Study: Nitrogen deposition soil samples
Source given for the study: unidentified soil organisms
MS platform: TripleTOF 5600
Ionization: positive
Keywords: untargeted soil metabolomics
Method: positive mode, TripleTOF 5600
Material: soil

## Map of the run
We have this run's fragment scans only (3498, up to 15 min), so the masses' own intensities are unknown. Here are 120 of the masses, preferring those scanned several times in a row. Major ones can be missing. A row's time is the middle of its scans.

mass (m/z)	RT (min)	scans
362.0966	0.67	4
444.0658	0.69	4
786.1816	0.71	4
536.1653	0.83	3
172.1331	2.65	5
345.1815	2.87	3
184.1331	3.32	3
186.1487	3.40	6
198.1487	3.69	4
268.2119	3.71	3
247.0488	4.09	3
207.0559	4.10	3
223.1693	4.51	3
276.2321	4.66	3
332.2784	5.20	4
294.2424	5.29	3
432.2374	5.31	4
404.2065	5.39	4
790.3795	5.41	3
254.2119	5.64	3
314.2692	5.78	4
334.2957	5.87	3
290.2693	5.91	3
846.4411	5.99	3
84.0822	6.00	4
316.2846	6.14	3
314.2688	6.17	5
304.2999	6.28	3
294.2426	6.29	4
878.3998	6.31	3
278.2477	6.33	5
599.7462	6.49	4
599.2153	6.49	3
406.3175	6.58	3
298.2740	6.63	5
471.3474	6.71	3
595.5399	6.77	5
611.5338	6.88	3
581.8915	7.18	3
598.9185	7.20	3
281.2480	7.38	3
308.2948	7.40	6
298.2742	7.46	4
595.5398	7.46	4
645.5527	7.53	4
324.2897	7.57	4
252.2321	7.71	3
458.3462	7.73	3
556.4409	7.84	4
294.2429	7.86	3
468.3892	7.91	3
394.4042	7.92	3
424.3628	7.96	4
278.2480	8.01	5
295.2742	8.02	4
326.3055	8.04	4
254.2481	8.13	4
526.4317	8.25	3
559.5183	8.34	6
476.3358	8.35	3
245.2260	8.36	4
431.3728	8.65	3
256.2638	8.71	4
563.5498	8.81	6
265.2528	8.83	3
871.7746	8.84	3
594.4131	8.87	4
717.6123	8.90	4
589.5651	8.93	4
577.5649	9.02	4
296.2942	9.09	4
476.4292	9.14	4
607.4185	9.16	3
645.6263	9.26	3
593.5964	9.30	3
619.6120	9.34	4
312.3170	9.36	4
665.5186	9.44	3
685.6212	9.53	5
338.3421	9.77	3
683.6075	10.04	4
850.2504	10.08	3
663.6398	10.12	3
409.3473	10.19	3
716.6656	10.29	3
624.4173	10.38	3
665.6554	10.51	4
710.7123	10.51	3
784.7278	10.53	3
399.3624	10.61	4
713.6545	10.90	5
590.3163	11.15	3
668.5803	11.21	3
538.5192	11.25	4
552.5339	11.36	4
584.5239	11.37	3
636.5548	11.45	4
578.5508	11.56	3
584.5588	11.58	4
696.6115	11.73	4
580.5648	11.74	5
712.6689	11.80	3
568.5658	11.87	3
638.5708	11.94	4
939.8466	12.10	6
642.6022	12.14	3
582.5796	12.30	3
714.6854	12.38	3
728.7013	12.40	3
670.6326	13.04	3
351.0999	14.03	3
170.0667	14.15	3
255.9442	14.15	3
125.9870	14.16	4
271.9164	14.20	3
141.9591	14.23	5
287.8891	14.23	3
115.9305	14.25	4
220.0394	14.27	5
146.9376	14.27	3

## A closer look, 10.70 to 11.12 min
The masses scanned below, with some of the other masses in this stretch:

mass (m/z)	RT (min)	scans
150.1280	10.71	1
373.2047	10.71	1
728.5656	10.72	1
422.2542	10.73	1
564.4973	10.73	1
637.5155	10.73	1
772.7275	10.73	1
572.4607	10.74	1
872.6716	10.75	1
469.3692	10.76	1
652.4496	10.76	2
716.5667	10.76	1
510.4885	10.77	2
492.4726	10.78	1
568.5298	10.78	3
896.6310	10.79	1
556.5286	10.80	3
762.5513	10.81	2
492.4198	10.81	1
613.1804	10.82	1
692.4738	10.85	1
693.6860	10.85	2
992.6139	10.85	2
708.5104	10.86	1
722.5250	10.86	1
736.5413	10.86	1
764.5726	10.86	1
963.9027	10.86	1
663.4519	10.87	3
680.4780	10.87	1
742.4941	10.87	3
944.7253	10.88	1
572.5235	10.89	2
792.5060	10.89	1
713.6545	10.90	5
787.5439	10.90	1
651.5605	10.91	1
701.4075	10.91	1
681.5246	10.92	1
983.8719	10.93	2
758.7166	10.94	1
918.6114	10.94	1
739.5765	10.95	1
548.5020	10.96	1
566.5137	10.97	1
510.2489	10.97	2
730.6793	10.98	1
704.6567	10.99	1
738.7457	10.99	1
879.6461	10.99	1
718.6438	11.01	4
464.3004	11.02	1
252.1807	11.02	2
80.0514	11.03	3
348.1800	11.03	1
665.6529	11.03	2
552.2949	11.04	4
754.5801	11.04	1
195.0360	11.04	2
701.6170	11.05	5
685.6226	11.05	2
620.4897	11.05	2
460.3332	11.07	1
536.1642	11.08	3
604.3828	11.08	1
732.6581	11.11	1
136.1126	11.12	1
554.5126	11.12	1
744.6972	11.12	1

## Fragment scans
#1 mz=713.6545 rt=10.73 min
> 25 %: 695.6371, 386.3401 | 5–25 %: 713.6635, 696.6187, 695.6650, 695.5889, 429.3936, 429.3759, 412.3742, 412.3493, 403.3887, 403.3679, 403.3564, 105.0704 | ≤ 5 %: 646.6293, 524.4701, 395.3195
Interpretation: Best ion formula, uncertain: C46H85N2O3+.

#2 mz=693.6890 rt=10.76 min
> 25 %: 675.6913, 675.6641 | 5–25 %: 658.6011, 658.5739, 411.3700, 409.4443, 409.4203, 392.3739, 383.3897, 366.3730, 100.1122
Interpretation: Best ion formula, uncertain: C44H89N2O3+. A better scan would help confirm this.

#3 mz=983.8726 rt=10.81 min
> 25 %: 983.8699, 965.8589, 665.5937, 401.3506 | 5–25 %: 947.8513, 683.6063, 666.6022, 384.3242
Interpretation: Losses from the precursor: H2O to 965.8589, 2 H2O to 947.8513. Formula: undetermined. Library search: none.

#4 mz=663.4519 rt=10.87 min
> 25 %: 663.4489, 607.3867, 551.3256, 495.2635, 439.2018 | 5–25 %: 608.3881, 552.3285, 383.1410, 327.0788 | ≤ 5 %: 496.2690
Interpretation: Level 2: Tris(2,4-di-tert-butylphenyl)phosphate | C42H63O4P | [M+H]+ | CC(C)(C)c1ccc(OP(=O)(Oc2ccc(C(C)(C)C)cc2C(C)(C)C)Oc2ccc(C(C)(C)C)cc2C(C)(C)C)c(C(C)(C)C)c1. Belongs to Organic acids and derivatives / Organic phosphoric acids and derivatives.
Peak formulas, by exact mass:
- m/z 663.4489 C42H64O4P+ precursor
- m/z 607.3867 C38H56O4P+ loss of C4H8
- m/z 551.3256 C34H48O4P+
- m/z 495.2635 C30H40O4P+
- m/z 439.2018 C26H32O4P+
- m/z 383.1410 C22H24O4P+

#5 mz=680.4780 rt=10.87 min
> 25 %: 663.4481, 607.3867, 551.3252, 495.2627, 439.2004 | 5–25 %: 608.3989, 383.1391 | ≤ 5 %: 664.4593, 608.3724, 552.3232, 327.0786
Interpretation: Appears at about the same time as scan 4, and together they fit one molecule, C42H63O4P, as [M+H]+ there and [M+NH4]+ here. [M+NH4]+ of C42H63O4P, probably Tris(2,4-di-tert-butylphenyl)phosphate, CC(C)(C)c1ccc(OP(=O)(Oc2ccc(C(C)(C)C)cc2C(C)(C)C)Oc2ccc(C(C)(C)C)cc2C(C)(C)C)c(C(C)(C)C)c1. Class: Organic phosphoric acids and derivatives.
Candidates for C42H63O4P [M+NH4]+, with the chance of each:
- Tris(2,4-di-tert-butylphenyl)phosphate, CC(C)(C)c1ccc(OP(=O)(Oc2ccc(C(C)(C)C)cc2C(C)(C)C)Oc2ccc(C(C)(C)C)cc2C(C)(C)C)c(C(C)(C)C)c1 0.72
- tris(3,5-ditert-butylphenyl) phosphate, CC(C)(C)c1cc(OP(=O)(Oc2cc(C(C)(C)C)cc(C(C)(C)C)c2)Oc2cc(C(C)(C)C)cc(C(C)(C)C)c2)cc(C(C)(C)C)c1 0.04
- none of these 0.24
Peak formulas, by exact mass:
- m/z 663.4481 C42H64O4P+ loss of NH3
- m/z 607.3867 C38H56O4P+ loss of C4H11N
- m/z 552.3232 C33H47NO4P+
- m/z 551.3252 C34H48O4P+
- m/z 495.2627 C30H40O4P+
- m/z 439.2004 C26H32O4P+
- m/z 383.1391 C22H24O4P+

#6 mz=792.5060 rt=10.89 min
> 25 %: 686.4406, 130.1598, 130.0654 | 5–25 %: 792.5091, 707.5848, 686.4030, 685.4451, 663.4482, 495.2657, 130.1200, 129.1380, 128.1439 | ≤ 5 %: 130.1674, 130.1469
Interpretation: Low-mass fragments fit 130.1598 C8H20N+, 130.0654 C9H8N+, 129.1380 C7H17N2+, 128.1439 C8H18N+. Possible markers: 130.0654 (indole methylene). Formula: undetermined. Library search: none.

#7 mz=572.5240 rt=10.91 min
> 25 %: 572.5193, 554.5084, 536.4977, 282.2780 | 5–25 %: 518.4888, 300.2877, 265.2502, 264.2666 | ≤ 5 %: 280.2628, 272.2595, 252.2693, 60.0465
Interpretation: Ion formula C34H70NO5+; adduct and structure open.

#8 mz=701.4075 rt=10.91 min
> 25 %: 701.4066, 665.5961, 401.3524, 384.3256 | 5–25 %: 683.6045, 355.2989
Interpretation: Appears at about the same time as scan 4, and together they fit one molecule, C42H63O4P, as [M+H]+ there and [M+K]+ here. So this ion is probably C42H63KO4P+.

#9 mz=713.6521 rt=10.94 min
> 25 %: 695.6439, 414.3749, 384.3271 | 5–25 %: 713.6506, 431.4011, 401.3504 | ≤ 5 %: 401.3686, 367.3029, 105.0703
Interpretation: Best ion formula, uncertain: C46H85N2O3+.
Peak formulas, by exact mass:
- m/z 713.6506 C46H85N2O3+ precursor
- m/z 695.6439 C46H83N2O2+ loss of H2O
- m/z 431.4011 C28H51N2O+
- m/z 414.3749 C28H48NO+
- m/z 401.3504 C26H45N2O+
- m/z 384.3271 C26H42NO+

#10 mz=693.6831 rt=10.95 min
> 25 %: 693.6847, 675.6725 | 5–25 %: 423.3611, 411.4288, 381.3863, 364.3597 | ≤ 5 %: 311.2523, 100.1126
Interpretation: Best ion formula, uncertain: C44H89N2O3+.
Peak formulas, by exact mass:
- m/z 693.6847 C44H89N2O3+ precursor
- m/z 675.6725 C44H87N2O2+ loss of H2O
- m/z 411.4288 C26H55N2O+
- m/z 381.3863 C24H49N2O+
- m/z 364.3597 C24H46NO+
- m/z 100.1126 C6H14N+

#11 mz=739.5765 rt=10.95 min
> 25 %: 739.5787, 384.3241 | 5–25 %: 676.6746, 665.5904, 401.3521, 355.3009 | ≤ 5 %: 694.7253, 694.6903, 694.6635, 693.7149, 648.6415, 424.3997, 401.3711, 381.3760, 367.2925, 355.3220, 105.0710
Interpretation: Best ion formula, uncertain: C44H80KN2O4+. This ion alone may not settle the call.
Peak formulas, by exact mass:
- m/z 739.5787 C44H80KN2O4+ precursor
- m/z 401.3711 C23H49N2O3+
- m/z 384.3241 C26H42NO+
- m/z 381.3760 C25H49O2+
- m/z 367.2925 C21H39N2O3+
- m/z 355.3220 C22H43O3+
- m/z 355.3009 C25H39O+

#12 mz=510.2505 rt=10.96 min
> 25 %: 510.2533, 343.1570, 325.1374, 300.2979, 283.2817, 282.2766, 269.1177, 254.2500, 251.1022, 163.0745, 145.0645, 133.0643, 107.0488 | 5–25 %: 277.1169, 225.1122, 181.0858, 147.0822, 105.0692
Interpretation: Ion formula C29H36NO7+; adduct and structure open. Class: Benzene and substituted derivatives. A better scan would help confirm this.
Peak formulas, by exact mass:
- m/z 510.2533 C29H36NO7+ precursor
- m/z 269.1177 C17H17O3+
- m/z 225.1122 C12H17O4+
- m/z 181.0858 C10H13O3+
- m/z 163.0745 C10H11O2+
- m/z 145.0645 C10H9O+
- m/z 133.0643 C9H9O+
- m/z 107.0488 C7H7O+
- m/z 105.0692 C8H9+

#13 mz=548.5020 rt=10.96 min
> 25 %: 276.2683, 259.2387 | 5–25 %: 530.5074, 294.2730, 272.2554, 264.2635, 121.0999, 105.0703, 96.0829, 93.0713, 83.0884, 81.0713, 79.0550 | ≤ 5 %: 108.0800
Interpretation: Low-mass fragments fit 105.0703 C8H9+, 93.0713 C7H9+, 81.0713 C6H9+, 79.0550 C6H7+. Formula: undetermined. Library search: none.

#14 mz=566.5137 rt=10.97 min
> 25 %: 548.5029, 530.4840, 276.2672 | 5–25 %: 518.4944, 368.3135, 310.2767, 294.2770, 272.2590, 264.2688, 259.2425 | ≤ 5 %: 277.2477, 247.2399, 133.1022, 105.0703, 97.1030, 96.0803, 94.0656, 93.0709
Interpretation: C35H68NO4+; most likely C35H67NO4 as [M+H]+. No structure assigned. Class: Sphingolipids.
Peak formulas, by exact mass:
- m/z 548.5029 C35H66NO3+ loss of H2O
- m/z 518.4944 C34H64NO2+ loss of CH4O2
- m/z 368.3135 C22H42NO3+
- m/z 310.2767 C19H36NO2+
- m/z 294.2770 C19H36NO+
- m/z 276.2672 C19H34N+
- m/z 272.2590 C16H34NO2+
- m/z 264.2688 C18H34N+
- m/z 259.2425 C19H31+
- m/z 105.0703 C8H9+

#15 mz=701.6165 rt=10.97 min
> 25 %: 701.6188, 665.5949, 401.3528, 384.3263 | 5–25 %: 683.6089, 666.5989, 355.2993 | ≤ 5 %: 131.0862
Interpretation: [M+H]+ of C44H80N2O4; a weak lead is CCCCCCC(O)CCCCCCCCCCC(=O)NCc1cccc(CNC(=O)CCCCCCCCCCC(O)CCCCCC)c1 or something close to it. Class: Fatty Acyls.
Peak formulas, by exact mass:
- m/z 701.6188 C44H81N2O4+ precursor
- m/z 683.6089 C44H79N2O3+ loss of H2O
- m/z 665.5949 C44H77N2O2+ loss of 2 H2O
- m/z 401.3528 C26H45N2O+
- m/z 384.3263 C26H42NO+
- m/z 355.2993 C25H39O+

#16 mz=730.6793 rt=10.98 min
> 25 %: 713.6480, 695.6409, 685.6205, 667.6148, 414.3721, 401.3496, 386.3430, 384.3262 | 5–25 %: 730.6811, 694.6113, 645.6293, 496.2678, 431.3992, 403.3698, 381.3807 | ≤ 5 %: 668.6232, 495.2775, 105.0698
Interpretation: Losses from the precursor: NH3 to 713.6480, H2O + NH3 to 695.6409, C2H7N to 685.6205. Formula: undetermined. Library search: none.

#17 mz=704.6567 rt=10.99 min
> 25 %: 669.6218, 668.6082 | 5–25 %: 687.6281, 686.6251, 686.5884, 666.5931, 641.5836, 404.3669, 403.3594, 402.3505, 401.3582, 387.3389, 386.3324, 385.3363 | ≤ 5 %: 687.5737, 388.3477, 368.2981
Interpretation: Losses from the precursor: NH3 to 687.6281, H2O + NH3 to 669.6218. Formula: undetermined. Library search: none.

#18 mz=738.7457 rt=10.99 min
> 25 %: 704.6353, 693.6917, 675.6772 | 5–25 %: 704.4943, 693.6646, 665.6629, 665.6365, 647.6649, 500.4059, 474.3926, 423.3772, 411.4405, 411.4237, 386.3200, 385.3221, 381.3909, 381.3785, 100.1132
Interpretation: Losses from the precursor: C2H7N to 693.6917. Low-mass fragments fit 100.1132 C6H14N+. Formula: undetermined. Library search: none.

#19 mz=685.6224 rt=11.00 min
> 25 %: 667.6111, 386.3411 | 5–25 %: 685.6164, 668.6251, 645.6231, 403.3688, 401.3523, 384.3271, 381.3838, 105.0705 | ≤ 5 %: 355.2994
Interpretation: C44H81N2O3+; most likely C44H80N2O3 as [M+H]+. No structure assigned. Class: Fatty Acyls.
Candidates for C44H80N2O3 [M+H]+, with the chance of each:
- CCCCCCCCCCCCCCCCCC(=O)NCc1cccc(CNC(=O)CCCCCCCCCCC(O)CCCCCC)c1 0.23
- CCCCCCCCCCCCCCCCCC(=O)NCc1cccc(CNC(=O)CCCCCCCCCCCCCCCCCO)c1 (in silico) 0.03
- none of these 0.74
Peak formulas, by exact mass:
- m/z 685.6164 C44H81N2O3+ precursor
- m/z 667.6111 C44H79N2O2+ loss of H2O
- m/z 403.3688 C26H47N2O+
- m/z 401.3523 C26H45N2O+
- m/z 386.3411 C26H44NO+
- m/z 384.3271 C26H42NO+
- m/z 381.3838 C24H49N2O+
- m/z 105.0705 C8H9+

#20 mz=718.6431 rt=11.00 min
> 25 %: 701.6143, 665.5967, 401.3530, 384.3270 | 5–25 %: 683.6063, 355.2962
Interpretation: C44H84N3O4+; most likely C44H80N2O4 as [M+NH4]+. No structure assigned.
Peak formulas, by exact mass:
- m/z 701.6143 C44H81N2O4+ loss of NH3
- m/z 683.6063 C44H79N2O3+ loss of H2O + NH3
- m/z 665.5967 C44H77N2O2+ loss of 2 H2O + NH3
- m/z 401.3530 C26H45N2O+
- m/z 384.3270 C26H42NO+

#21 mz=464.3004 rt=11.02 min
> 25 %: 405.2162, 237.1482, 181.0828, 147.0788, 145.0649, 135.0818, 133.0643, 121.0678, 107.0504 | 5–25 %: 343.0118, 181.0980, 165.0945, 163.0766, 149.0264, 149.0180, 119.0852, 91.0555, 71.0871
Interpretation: Ion formula C26H42NO6+; adduct and structure open.
Peak formulas, by exact mass:
- m/z 237.1482 C14H21O3+
- m/z 163.0766 C10H11O2+
- m/z 145.0649 C10H9O+
- m/z 135.0818 C9H11O+
- m/z 133.0643 C9H9O+
- m/z 119.0852 C9H11+
- m/z 107.0504 C7H7O+
- m/z 91.0555 C7H7+

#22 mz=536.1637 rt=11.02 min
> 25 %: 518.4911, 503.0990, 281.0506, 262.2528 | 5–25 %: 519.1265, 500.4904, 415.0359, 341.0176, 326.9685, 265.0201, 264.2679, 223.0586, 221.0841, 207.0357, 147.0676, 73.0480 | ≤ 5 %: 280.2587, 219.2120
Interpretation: Likely siloxane background ion.

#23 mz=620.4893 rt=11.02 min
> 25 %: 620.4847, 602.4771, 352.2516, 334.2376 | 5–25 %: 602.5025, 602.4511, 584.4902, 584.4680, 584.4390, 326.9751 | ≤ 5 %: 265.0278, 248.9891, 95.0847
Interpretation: Losses from the precursor: H2O to 602.4771, 2 H2O to 584.4680. Formula candidates: C34H70NO6S+ 0.40. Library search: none.

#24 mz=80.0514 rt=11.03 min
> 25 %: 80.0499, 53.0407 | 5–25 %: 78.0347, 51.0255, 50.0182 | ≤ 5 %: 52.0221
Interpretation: Ion formula C5H6N+; adduct and structure open.

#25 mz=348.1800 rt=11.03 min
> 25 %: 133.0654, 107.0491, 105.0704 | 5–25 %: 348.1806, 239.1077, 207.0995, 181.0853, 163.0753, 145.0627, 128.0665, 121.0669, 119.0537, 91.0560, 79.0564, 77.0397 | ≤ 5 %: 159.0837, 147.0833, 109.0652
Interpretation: C19H26NO5+; most likely C19H22O5 as [M+NH4]+. No structure assigned.
Candidates for C19H22O5 [M+NH4]+, with the chance of each:
- OCC(O)COc1ccc(Cc2ccc(OCC3CO3)cc2)cc1 0.14
- OCC(O)COc1ccccc1Cc1ccccc1OCC1CO1 0.06
- OCC(O)COc1ccccc1Cc1ccc(OCC2CO2)cc1 0.05
- none of these 0.75
Peak formulas, by exact mass:
- m/z 348.1806 C19H26NO5+ precursor
- m/z 239.1077 C16H15O2+
- m/z 181.0853 C10H13O3+
- m/z 163.0753 C10H11O2+
- m/z 133.0654 C9H9O+
- m/z 107.0491 C7H7O+
- m/z 105.0704 C8H9+
- m/z 77.0397 C6H5+

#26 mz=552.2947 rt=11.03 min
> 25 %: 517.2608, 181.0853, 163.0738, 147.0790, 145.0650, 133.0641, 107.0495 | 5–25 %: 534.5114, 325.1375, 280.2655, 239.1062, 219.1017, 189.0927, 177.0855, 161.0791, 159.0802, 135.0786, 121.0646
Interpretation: Best ion formula, uncertain: C32H42NO7+.
Peak formulas, by exact mass:
- m/z 517.2608 C32H37O6+ loss of H2O + NH3
- m/z 280.2655 C18H34NO+
- m/z 239.1062 C16H15O2+
- m/z 219.1017 C13H15O3+
- m/z 189.0927 C12H13O2+
- m/z 181.0853 C10H13O3+
- m/z 163.0738 C10H11O2+
- m/z 159.0802 C11H11O+
- m/z 147.0790 C10H11O+
- m/z 145.0650 C10H9O+
- m/z 133.0641 C9H9O+
- m/z 121.0646 C8H9O+
- m/z 107.0495 C7H7O+

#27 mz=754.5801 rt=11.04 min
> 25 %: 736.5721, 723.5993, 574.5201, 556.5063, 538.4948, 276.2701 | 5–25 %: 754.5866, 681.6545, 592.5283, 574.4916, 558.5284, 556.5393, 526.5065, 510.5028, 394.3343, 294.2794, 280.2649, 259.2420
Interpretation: Ion formula C43H80NO9+; adduct and structure open.
Peak formulas, by exact mass:
- m/z 754.5866 C43H80NO9+ precursor
- m/z 736.5721 C43H78NO8+ loss of H2O
- m/z 592.5283 C37H70NO4+
- m/z 574.5201 C37H68NO3+
- m/z 558.5284 C37H68NO2+
- m/z 556.5063 C37H66NO2+
- m/z 510.5028 C36H64N+
- m/z 394.3343 C24H44NO3+
- m/z 294.2794 C19H36NO+
- m/z 280.2649 C18H34NO+
- m/z 276.2701 C19H34N+
- m/z 259.2420 C19H31+

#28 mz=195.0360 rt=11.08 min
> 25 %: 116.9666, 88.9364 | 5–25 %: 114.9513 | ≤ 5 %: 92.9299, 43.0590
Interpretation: Likely inorganic or metal-containing ion.

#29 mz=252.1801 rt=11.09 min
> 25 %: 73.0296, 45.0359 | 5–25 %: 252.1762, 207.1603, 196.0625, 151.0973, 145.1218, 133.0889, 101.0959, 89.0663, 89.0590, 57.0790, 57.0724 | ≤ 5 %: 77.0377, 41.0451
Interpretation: [M+NH4]+ of C11H22O5; best candidate, uncertain: 2-[2-(2-butoxyethoxy)ethoxy]ethyl formate, CCCCOCCOCCOCCOC=O. Class: Carboxylic acids and derivatives.
Candidates for C11H22O5 [M+NH4]+, with the chance of each:
- 2-[2-(2-butoxyethoxy)ethoxy]ethyl formate, CCCCOCCOCCOCCOC=O 0.52
- none of these 0.48
Peak formulas, by exact mass:
- m/z 207.1603 C10H23O4+ loss of CH3NO
- m/z 151.0973 C6H15O4+
- m/z 145.1218 C8H17O2+
- m/z 101.0959 C6H13O+
- m/z 89.0590 C4H9O2+
- m/z 73.0296 C3H5O2+

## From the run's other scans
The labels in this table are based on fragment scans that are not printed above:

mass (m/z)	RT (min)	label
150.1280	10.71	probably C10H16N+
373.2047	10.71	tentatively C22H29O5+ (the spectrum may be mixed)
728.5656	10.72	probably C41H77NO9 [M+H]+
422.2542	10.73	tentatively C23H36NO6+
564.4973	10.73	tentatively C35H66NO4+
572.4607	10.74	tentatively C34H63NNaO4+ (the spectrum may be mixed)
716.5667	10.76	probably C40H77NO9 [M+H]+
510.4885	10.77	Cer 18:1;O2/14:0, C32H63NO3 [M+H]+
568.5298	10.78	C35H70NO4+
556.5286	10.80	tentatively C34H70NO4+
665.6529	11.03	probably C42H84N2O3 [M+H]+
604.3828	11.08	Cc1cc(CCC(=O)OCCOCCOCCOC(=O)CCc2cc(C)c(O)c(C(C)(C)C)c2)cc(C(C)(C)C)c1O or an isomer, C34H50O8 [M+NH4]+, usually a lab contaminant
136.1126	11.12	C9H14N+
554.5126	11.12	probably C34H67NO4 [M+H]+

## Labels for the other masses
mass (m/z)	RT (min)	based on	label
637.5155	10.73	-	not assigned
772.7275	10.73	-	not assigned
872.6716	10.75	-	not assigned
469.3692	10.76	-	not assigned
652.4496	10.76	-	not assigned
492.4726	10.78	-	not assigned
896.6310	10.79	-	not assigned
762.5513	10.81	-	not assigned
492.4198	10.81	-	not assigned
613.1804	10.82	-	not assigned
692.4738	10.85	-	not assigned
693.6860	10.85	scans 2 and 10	tentatively C44H89N2O3+
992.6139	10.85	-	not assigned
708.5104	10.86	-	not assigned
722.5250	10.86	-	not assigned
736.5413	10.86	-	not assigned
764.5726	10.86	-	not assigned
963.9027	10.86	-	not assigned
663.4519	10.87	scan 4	putatively Tris(2,4-di-tert-butylphenyl)phosphate, C42H63O4P [M+H]+, usually a lab contaminant
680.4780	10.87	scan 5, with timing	probably [M+NH4]+ of the molecule that gives 663.4519 (putatively Tris(2,4-di-tert-butylphenyl)phosphate), usually a lab contaminant
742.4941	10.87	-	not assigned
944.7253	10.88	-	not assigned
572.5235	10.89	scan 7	probably C34H70NO5+
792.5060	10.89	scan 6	not assigned
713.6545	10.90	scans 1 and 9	tentatively C46H85N2O3+
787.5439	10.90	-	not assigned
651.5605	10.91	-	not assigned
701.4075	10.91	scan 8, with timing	probably [M+K]+ of the molecule that gives 663.4519 (putatively Tris(2,4-di-tert-butylphenyl)phosphate), usually a lab contaminant
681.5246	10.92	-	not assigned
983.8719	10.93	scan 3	not assigned
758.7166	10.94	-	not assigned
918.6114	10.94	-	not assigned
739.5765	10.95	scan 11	tentatively C44H80KN2O4+
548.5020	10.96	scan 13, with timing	probably [M+H-H2O]+ of the molecule that gives 566.5137 (C35H67NO4)
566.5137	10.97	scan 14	probably C35H67NO4 [M+H]+
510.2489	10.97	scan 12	probably C29H36NO7+
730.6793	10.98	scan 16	not assigned
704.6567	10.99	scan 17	not assigned
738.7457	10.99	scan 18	not assigned
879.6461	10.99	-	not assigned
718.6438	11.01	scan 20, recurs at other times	probably C44H80N2O4 [M+NH4]+ (perhaps background, or a peak's tail)
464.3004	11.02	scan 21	C26H42NO6+
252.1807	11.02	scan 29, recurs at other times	tentatively 2-[2-(2-butoxyethoxy)ethoxy]ethyl formate, C11H22O5 [M+NH4]+, usually a lab contaminant (perhaps background, or a peak's tail)
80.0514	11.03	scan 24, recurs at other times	probably C5H6N+ (perhaps background, or a peak's tail)
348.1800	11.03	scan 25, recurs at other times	probably C19H22O5 [M+NH4]+ (perhaps background, or a peak's tail)
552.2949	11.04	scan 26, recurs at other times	tentatively C32H42NO7+ (perhaps background, or a peak's tail)
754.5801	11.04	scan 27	C43H80NO9+
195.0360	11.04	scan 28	probably an inorganic or metal-containing ion
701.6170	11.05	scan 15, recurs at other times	tentatively CCCCCCC(O)CCCCCCCCCCC(=O)NCc1cccc(CNC(=O)CCCCCCCCCCC(O)CCCCCC)c1 or an isomer, C44H80N2O4 [M+H]+, usually a lab contaminant (perhaps background, or a peak's tail)
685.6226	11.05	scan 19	probably C44H80N2O3 [M+H]+
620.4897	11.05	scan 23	not assigned
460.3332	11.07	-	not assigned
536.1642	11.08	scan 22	probably a siloxane background ion
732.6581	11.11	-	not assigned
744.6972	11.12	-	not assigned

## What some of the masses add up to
- At 10.87 min, 3 masses probably come from one molecule, putatively Tris(2,4-di-tert-butylphenyl)phosphate (C42H63O4P), usually a lab contaminant: 663.4519 [M+H]+, 680.4780 [M+NH4]+ and 701.4075 [M+K]+.
- At 10.97 min, 2 masses probably come from one molecule, C35H67NO4: 566.5137 [M+H]+ and 548.5020 [M+H-H2O]+.